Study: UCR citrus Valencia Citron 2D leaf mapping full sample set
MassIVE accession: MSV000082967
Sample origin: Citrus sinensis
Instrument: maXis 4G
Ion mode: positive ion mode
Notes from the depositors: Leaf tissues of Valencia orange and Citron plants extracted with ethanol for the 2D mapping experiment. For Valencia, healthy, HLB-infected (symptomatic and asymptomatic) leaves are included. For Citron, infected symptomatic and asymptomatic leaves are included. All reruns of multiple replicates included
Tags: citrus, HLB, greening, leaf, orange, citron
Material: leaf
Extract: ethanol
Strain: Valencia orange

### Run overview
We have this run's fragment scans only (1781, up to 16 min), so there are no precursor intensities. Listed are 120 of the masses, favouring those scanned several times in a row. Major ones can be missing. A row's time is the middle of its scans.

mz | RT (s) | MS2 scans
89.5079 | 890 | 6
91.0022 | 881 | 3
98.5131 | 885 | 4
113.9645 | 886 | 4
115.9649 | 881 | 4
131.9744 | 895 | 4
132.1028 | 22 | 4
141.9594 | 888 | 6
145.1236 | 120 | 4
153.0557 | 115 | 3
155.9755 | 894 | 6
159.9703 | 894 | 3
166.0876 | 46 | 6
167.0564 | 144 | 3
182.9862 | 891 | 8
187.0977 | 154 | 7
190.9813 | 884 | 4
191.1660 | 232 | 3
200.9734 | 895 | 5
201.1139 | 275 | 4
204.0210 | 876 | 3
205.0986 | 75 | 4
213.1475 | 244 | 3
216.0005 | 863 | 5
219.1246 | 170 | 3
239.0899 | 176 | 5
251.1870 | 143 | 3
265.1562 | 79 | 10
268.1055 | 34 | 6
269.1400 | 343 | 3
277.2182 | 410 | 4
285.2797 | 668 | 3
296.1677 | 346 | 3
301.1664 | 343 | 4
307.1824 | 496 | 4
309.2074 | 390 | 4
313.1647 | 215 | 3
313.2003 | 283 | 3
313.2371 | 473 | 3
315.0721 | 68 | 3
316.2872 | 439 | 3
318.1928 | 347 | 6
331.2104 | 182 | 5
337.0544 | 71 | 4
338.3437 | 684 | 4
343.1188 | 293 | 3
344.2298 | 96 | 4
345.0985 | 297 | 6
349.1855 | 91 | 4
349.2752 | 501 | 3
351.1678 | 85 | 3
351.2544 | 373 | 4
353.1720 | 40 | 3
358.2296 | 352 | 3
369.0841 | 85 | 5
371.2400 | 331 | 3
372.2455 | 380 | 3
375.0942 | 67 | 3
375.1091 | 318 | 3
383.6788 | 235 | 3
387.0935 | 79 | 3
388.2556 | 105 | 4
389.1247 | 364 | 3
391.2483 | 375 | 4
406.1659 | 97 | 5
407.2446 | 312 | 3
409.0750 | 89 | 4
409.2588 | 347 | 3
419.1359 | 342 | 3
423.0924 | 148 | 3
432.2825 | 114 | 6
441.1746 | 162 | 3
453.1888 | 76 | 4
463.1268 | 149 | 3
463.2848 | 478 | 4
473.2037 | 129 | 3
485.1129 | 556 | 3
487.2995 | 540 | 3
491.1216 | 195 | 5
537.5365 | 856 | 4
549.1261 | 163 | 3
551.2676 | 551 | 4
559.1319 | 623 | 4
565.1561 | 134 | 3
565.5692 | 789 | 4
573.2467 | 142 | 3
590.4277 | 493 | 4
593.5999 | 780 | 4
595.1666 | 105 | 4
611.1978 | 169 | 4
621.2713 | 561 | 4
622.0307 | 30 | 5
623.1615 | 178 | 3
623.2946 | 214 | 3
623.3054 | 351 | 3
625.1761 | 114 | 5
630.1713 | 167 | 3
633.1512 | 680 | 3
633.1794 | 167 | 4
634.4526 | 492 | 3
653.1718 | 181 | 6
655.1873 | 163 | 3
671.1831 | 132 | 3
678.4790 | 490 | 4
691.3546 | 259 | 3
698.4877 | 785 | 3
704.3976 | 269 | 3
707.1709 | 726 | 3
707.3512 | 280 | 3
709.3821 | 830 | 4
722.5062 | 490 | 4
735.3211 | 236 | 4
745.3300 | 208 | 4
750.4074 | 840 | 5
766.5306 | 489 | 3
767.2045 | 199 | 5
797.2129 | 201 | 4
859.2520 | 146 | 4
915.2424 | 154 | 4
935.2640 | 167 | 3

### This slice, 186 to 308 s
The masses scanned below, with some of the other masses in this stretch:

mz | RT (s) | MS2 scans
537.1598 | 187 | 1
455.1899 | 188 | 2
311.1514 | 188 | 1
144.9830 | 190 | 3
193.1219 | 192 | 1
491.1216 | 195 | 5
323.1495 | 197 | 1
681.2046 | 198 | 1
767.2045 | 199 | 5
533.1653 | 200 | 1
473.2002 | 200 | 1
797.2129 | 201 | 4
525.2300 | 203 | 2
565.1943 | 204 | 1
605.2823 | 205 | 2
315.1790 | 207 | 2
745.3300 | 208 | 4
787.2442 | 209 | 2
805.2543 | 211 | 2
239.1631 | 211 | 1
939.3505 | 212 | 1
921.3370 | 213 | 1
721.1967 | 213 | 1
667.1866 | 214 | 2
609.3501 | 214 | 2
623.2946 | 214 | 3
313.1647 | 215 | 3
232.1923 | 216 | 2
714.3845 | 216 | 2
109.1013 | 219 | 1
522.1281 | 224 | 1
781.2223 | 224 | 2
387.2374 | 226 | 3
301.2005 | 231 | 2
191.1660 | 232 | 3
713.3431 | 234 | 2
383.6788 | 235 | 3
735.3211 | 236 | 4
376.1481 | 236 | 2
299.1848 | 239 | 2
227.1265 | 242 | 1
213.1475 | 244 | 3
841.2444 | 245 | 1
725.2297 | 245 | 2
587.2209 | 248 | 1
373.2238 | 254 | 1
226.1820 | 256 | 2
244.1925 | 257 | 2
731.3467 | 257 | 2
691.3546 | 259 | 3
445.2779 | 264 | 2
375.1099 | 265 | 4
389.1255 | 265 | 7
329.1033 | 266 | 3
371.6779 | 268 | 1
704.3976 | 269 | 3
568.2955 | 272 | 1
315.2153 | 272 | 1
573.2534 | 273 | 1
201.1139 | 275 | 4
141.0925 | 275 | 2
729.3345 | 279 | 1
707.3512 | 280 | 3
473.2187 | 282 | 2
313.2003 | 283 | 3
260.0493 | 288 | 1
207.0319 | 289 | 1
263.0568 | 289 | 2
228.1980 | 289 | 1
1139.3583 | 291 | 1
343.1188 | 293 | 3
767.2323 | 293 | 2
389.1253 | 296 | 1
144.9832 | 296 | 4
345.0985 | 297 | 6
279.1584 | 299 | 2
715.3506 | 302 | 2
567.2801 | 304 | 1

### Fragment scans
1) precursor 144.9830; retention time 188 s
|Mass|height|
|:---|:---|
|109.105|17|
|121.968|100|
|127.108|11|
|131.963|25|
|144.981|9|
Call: Likely inorganic or metal-containing ion. Confidence 0.80.

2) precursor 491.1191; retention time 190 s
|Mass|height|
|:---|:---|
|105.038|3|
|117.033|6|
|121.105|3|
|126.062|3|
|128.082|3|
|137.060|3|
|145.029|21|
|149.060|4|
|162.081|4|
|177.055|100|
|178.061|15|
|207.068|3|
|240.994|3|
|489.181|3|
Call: Ion C23H23O12+, likely [M+H]+ of C23H22O12; structure open. Confidence 0.84. Class: Cinnamic acids and derivatives.
Annotated peaks: 177.055 = C10H9O3+; 149.060 = C9H9O2+; 145.029 = C9H5O2+; 117.033 = C8H5O+

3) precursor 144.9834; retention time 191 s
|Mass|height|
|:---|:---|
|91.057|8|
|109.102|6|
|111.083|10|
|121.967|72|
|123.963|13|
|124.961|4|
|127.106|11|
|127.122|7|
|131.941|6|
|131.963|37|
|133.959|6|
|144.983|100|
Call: Likely inorganic or metal-containing ion. Confidence 0.80.

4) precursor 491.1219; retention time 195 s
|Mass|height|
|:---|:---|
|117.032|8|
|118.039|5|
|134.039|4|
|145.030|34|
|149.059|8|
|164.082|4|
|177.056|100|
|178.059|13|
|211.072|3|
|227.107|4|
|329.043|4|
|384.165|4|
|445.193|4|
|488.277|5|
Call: Ion formula probably C23H23O12+. This scan alone may not settle the call.

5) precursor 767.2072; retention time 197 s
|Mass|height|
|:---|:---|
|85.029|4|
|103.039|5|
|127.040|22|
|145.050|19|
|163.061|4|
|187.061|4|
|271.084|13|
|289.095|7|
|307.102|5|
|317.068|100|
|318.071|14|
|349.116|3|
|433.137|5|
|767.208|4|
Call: Ion C34H39O20+, likely [M+H]+ of C34H38O20; structure open. Confidence 0.87.
Ranked candidates for C34H38O20 [M+H]+: COc1cc(-c2oc3cc(O)cc(O)c3c(=O)c2OC2OC(COC(=O)CC(C)(O)CC(=O)O)C(O)C(O)C2OC2OC(C)C(=O)C(O)C2O)ccc1O (in silico) (11%); something else (89%)
Annotated peaks: 767.208 = C34H39O20+ (precursor); 317.068 = C9H17O12+; 307.102 = C12H19O9+; 187.061 = C8H11O5+; 163.061 = C6H11O5+; 145.050 = C6H9O4+; 103.039 = C4H7O3+; 85.029 = C4H5O2+

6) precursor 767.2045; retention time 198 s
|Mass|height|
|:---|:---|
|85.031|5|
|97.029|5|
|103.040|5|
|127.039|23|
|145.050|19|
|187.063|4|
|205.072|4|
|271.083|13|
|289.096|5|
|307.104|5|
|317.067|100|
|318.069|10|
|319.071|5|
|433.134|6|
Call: Ion C34H39O20+, likely [M+H]+ of C34H38O20; structure open. Confidence 0.87.
Ranked candidates for C34H38O20 [M+H]+: COc1cc(-c2oc3cc(O)cc(O)c3c(=O)c2OC2OC(COC(=O)CC(C)(O)CC(=O)O)C(O)C(O)C2OC2OC(C)C(=O)C(O)C2O)ccc1O (in silico) (11%); something else (89%)
Annotated peaks: 433.134 = C18H25O12+; 317.067 = C16H13O7+; 271.083 = C12H15O7+; 145.050 = C6H9O4+; 127.039 = C6H7O3+; 103.040 = C4H7O3+; 97.029 = C5H5O2+

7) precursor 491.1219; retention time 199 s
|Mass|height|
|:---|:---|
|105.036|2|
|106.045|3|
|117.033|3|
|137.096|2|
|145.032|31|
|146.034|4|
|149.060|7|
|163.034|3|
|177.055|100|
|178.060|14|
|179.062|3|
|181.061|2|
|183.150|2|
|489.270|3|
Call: Ion formula probably C23H23O12+. This scan alone may not settle the call. Confidence 0.89.
Annotated peaks: 177.055 = C10H9O3+; 149.060 = C9H9O2+

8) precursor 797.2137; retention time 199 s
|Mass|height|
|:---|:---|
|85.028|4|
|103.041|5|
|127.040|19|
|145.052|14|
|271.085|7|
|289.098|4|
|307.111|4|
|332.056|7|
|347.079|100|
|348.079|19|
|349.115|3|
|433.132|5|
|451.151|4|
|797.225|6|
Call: Ion C35H41O21+, likely [M+H]+ of C35H40O21; structure open. Confidence 0.89.
Annotated peaks: 433.132 = C18H25O12+; 347.079 = C10H19O13+; 307.111 = C23H15O+

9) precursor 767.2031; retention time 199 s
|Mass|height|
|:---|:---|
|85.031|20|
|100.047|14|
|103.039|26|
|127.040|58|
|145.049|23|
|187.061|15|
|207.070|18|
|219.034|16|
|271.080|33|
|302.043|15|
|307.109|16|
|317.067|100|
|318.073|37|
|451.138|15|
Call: Ion formula probably C34H39O20+. Confidence 0.74.
Annotated peaks: 451.138 = C25H23O8+; 317.067 = C16H13O7+; 307.109 = C23H15O+; 271.080 = C12H15O7+; 145.049 = C6H9O4+; 127.040 = C6H7O3+; 103.039 = C4H7O3+

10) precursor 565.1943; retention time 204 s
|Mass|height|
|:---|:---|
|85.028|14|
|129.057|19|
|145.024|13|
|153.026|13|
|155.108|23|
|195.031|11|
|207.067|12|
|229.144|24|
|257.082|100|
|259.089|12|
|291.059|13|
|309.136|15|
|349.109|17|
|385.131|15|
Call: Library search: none. No confident formula. Precursor loses C6H12O6 to 385.131.

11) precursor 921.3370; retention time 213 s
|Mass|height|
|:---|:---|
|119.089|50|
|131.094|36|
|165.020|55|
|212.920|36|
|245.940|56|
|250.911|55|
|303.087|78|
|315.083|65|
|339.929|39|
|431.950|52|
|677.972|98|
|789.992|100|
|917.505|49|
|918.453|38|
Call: Ion formula probably C44H57O21+. This ion alone may not settle the call. Much of the strong signal is not assigned to this ion.

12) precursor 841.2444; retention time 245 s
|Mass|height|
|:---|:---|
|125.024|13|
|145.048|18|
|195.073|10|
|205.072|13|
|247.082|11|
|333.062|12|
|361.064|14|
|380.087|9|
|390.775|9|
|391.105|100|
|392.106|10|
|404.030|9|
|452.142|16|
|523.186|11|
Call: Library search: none. No confident formula.

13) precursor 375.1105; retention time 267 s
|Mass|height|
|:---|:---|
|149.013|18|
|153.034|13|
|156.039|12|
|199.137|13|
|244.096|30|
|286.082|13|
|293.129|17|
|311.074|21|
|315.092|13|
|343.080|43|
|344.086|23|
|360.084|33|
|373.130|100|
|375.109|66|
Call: Composition C19H19O8+; not identified further. This scan alone may not settle the call.

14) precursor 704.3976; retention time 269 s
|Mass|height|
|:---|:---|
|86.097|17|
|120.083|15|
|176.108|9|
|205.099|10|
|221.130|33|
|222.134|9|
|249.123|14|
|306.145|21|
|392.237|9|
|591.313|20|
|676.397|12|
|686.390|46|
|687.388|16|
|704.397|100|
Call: Ion C34H54N7O9+, likely [M+H]+ of C34H53N7O9; structure open. Confidence 0.84. Class: Carboxylic acids and derivatives.
Annotated peaks: 704.397 = C34H54N7O9+ (precursor); 686.390 = C34H52N7O8+ loss of H2O; 676.397 = C33H54N7O8+ loss of CO; 249.123 = C13H17N2O3+; 221.130 = C17H17+; 205.099 = C16H13+; 176.108 = C11H14NO+; 86.097 = C5H12N+

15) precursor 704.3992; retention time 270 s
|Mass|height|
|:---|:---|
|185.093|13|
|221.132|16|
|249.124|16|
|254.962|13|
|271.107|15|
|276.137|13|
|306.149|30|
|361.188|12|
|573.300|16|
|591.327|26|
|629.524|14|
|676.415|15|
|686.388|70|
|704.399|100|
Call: Ion C34H54N7O9+, likely [M+H]+ of C34H53N7O9; structure open. Confidence 0.83. Class: Carboxylic acids and derivatives. This scan alone may not settle the call.
Annotated peaks: 704.399 = C34H54N7O9+ (precursor); 686.388 = C34H52N7O8+ loss of H2O; 276.137 = C19H18NO+; 271.107 = C15H15N2O3+; 249.124 = C13H17N2O3+; 221.132 = C17H17+; 185.093 = C8H13N2O3+

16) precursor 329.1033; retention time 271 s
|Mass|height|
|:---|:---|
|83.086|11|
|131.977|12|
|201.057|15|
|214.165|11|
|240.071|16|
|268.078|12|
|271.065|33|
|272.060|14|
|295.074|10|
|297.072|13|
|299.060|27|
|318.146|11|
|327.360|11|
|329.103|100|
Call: Composition C18H17O6+; not identified further. This scan alone may not settle the call. Much of the strong signal is not assigned to this ion.

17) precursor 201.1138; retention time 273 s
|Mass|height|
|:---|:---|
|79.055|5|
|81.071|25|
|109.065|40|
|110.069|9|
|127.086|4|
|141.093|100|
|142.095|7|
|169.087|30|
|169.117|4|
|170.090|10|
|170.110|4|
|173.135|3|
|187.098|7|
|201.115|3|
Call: Composition C10H17O4+; not identified further. This scan alone may not settle the call. Much of the strong signal is not assigned to this ion.

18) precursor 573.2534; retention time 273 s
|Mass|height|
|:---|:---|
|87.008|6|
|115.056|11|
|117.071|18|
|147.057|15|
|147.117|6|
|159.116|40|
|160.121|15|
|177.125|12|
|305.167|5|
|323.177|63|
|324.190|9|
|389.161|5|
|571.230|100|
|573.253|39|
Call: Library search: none. No confident formula.

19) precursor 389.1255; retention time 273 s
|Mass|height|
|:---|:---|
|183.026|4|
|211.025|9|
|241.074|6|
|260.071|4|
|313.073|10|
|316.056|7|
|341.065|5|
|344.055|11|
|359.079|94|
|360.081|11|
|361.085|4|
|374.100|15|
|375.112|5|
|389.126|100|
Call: Composition C20H21O8+; not identified further. This scan alone may not settle the call.

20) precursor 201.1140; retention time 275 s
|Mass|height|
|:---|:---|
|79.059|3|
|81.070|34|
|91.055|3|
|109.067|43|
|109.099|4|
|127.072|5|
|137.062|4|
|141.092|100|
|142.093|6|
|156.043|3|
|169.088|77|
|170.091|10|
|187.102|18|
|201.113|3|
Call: Composition C10H17O4+; not identified further. This scan alone may not settle the call. Much of the strong signal is not assigned to this ion.

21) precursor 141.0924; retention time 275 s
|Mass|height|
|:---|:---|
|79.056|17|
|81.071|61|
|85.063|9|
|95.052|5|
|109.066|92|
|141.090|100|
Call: Ion formula probably C8H13O2+. This scan alone may not settle the call. Confidence 0.77.
Annotated peaks: 141.090 = C8H13O2+ (precursor); 109.066 = C7H9O+ loss of CH4O; 81.071 = C6H9+ loss of C2H4O2

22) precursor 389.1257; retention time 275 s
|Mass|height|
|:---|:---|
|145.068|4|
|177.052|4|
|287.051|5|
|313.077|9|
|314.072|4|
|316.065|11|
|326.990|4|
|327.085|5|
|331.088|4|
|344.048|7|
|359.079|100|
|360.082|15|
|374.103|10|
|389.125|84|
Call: Ion C20H21O8+, likely [M+H]+ of C20H20O8; structure open.

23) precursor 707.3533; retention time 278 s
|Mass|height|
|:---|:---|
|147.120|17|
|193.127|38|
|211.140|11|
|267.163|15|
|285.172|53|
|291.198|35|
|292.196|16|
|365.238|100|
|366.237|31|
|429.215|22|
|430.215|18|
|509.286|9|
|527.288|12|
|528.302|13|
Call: Ion formula probably C33H55O16+. This scan alone may not settle the call. Much of the strong signal is not assigned to this ion.

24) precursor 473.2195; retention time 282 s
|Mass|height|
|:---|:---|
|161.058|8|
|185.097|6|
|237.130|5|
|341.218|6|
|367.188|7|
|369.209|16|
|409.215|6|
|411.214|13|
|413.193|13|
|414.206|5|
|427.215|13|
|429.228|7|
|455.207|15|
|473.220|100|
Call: Ion formula probably C26H33O8+. Confidence 0.73.
Annotated peaks: 473.220 = C26H33O8+ (precursor); 455.207 = C26H31O7+ loss of H2O; 429.228 = C25H33O6+ loss of CO2; 413.193 = C24H29O6+ loss of C2H4O2; 411.214 = C25H31O5+ loss of CH2O3; 367.188 = C23H27O4+ loss of C3H6O4; 185.097 = C13H13O+; 161.058 = C10H9O2+

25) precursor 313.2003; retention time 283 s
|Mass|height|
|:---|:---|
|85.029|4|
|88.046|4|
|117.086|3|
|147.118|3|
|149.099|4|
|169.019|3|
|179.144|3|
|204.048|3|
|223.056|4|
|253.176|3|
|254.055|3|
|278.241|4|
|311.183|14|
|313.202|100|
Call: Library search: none. No confident formula. Precursor loses C2H4O2 to 253.176.

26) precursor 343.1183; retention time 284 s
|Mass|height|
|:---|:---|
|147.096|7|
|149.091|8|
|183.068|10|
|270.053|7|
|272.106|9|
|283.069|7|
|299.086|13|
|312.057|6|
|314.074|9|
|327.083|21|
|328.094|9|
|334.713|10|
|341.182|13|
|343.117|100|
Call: Ion formula probably C19H19O6+.

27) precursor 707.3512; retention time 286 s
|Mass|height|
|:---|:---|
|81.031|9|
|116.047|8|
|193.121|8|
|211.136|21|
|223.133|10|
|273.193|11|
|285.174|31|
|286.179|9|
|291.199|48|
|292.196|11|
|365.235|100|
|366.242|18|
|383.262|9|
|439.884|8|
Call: Ion formula probably C33H55O16+. This scan alone may not settle the call.

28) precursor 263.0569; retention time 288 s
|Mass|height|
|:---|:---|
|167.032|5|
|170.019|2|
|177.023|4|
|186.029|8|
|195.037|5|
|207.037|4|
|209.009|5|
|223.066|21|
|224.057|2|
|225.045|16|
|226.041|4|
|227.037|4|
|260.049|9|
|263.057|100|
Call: Likely siloxane background ion. This scan alone may not settle the call. Confidence 0.93.

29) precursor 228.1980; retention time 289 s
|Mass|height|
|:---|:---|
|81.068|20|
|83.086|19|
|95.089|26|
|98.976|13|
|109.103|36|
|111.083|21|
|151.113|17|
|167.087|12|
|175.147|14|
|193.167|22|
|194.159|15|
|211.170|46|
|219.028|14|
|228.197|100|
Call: Ion formula probably C13H26NO2+. Much of the strong signal is not assigned to this ion.

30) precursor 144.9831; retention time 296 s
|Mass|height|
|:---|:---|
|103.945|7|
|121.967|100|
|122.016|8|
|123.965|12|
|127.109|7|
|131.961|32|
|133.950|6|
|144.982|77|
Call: Ion formula probably C5H2N2NaS+. This scan alone may not settle the call. Much of the strong signal is not assigned to this ion.

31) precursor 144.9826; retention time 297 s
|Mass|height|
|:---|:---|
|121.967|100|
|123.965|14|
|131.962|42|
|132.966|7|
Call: Likely inorganic or metal-containing ion. Confidence 0.80.

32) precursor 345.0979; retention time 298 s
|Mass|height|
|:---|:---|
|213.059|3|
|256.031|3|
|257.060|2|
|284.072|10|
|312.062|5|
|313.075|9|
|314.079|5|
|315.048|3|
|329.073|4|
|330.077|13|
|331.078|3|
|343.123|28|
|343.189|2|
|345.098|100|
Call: Ion formula probably C18H17O7+.

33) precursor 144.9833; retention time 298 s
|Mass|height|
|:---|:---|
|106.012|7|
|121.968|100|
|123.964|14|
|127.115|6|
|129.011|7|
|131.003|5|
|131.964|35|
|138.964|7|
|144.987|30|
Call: Ion formula probably C5H2N2NaS+. This scan alone may not settle the call. Much of the strong signal is not assigned to this ion.

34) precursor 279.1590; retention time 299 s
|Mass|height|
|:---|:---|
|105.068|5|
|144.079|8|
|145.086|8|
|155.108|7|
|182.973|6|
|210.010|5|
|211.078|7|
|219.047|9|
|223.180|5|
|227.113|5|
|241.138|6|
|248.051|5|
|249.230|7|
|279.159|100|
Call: Ion formula probably C14H24NaO4+. This ion alone may not settle the call.

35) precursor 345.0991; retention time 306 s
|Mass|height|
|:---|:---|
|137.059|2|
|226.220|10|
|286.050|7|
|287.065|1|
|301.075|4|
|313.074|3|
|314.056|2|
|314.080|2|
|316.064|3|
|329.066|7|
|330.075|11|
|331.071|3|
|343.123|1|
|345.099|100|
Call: Composition C18H17O7+; not identified further. This scan alone may not settle the call.

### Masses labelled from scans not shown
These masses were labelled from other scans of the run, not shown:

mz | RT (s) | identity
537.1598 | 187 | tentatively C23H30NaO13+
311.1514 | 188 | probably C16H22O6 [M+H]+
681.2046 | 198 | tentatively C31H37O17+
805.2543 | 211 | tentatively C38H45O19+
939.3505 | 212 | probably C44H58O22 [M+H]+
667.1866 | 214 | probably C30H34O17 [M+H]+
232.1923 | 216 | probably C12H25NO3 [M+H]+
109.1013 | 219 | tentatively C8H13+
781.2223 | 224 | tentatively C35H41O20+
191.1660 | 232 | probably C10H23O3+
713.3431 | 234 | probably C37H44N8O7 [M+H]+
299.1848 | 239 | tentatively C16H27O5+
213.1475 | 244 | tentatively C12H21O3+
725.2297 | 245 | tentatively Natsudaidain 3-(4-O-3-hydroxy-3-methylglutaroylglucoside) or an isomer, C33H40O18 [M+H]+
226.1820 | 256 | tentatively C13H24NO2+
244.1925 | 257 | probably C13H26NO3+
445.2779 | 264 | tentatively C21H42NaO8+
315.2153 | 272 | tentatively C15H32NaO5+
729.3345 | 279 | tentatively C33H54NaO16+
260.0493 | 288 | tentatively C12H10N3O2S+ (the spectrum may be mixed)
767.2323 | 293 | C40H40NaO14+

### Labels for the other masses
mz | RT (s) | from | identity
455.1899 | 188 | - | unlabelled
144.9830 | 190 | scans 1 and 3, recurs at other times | probably an inorganic or metal-containing ion (perhaps background, or a peak's tail)
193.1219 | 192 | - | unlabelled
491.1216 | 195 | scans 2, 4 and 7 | probably C23H22O12 [M+H]+
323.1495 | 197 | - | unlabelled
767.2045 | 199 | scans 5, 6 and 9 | probably C34H38O20 [M+H]+
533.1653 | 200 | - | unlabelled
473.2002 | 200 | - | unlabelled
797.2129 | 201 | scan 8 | probably C35H40O21 [M+H]+
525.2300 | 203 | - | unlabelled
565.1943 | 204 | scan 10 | unlabelled
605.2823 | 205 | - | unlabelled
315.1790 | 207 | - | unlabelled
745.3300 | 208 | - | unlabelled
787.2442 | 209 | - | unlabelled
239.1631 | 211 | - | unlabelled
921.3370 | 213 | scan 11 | tentatively C44H57O21+ (the spectrum may be mixed)
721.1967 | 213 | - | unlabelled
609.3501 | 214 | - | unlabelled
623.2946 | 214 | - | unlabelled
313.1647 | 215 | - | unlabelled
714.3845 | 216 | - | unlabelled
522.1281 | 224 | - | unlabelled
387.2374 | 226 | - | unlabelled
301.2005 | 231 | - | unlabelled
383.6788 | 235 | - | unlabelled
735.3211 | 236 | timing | probably [M+Na]+ of the molecule that gives 713.3431 (C37H44N8O7)
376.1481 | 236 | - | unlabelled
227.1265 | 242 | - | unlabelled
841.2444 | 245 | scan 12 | unlabelled
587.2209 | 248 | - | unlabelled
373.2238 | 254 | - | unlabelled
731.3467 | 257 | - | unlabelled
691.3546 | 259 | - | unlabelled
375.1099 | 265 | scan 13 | probably C19H19O8+
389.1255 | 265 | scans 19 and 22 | probably C20H20O8 [M+H]+
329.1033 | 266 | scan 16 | probably C18H17O6+ (the spectrum may be mixed)
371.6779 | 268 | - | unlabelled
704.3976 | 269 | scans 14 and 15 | probably C34H53N7O9 [M+H]+
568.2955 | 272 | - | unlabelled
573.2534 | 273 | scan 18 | unlabelled
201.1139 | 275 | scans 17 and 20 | probably C10H17O4+ (the spectrum may be mixed)
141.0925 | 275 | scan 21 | tentatively C8H13O2+
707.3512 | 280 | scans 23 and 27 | tentatively C33H55O16+ (the spectrum may be mixed)
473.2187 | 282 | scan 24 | tentatively C26H33O8+
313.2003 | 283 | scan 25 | unlabelled
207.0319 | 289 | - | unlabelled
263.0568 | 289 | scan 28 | probably a siloxane background ion
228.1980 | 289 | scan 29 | tentatively C13H26NO2+ (the spectrum may be mixed)
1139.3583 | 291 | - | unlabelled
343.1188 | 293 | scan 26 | tentatively C19H19O6+
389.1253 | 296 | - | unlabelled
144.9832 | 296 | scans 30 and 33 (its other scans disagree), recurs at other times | tentatively C5H2N2NaS+ (the spectrum may be mixed) (perhaps background, or a peak's tail)
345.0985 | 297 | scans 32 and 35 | tentatively C18H17O7+
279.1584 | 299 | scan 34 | tentatively C14H24NaO4+
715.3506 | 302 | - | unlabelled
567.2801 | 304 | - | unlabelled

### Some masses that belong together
- At 234 s, 2 masses probably come from one molecule, C37H44N8O7: 713.3431 [M+H]+ and 735.3211 [M+Na]+.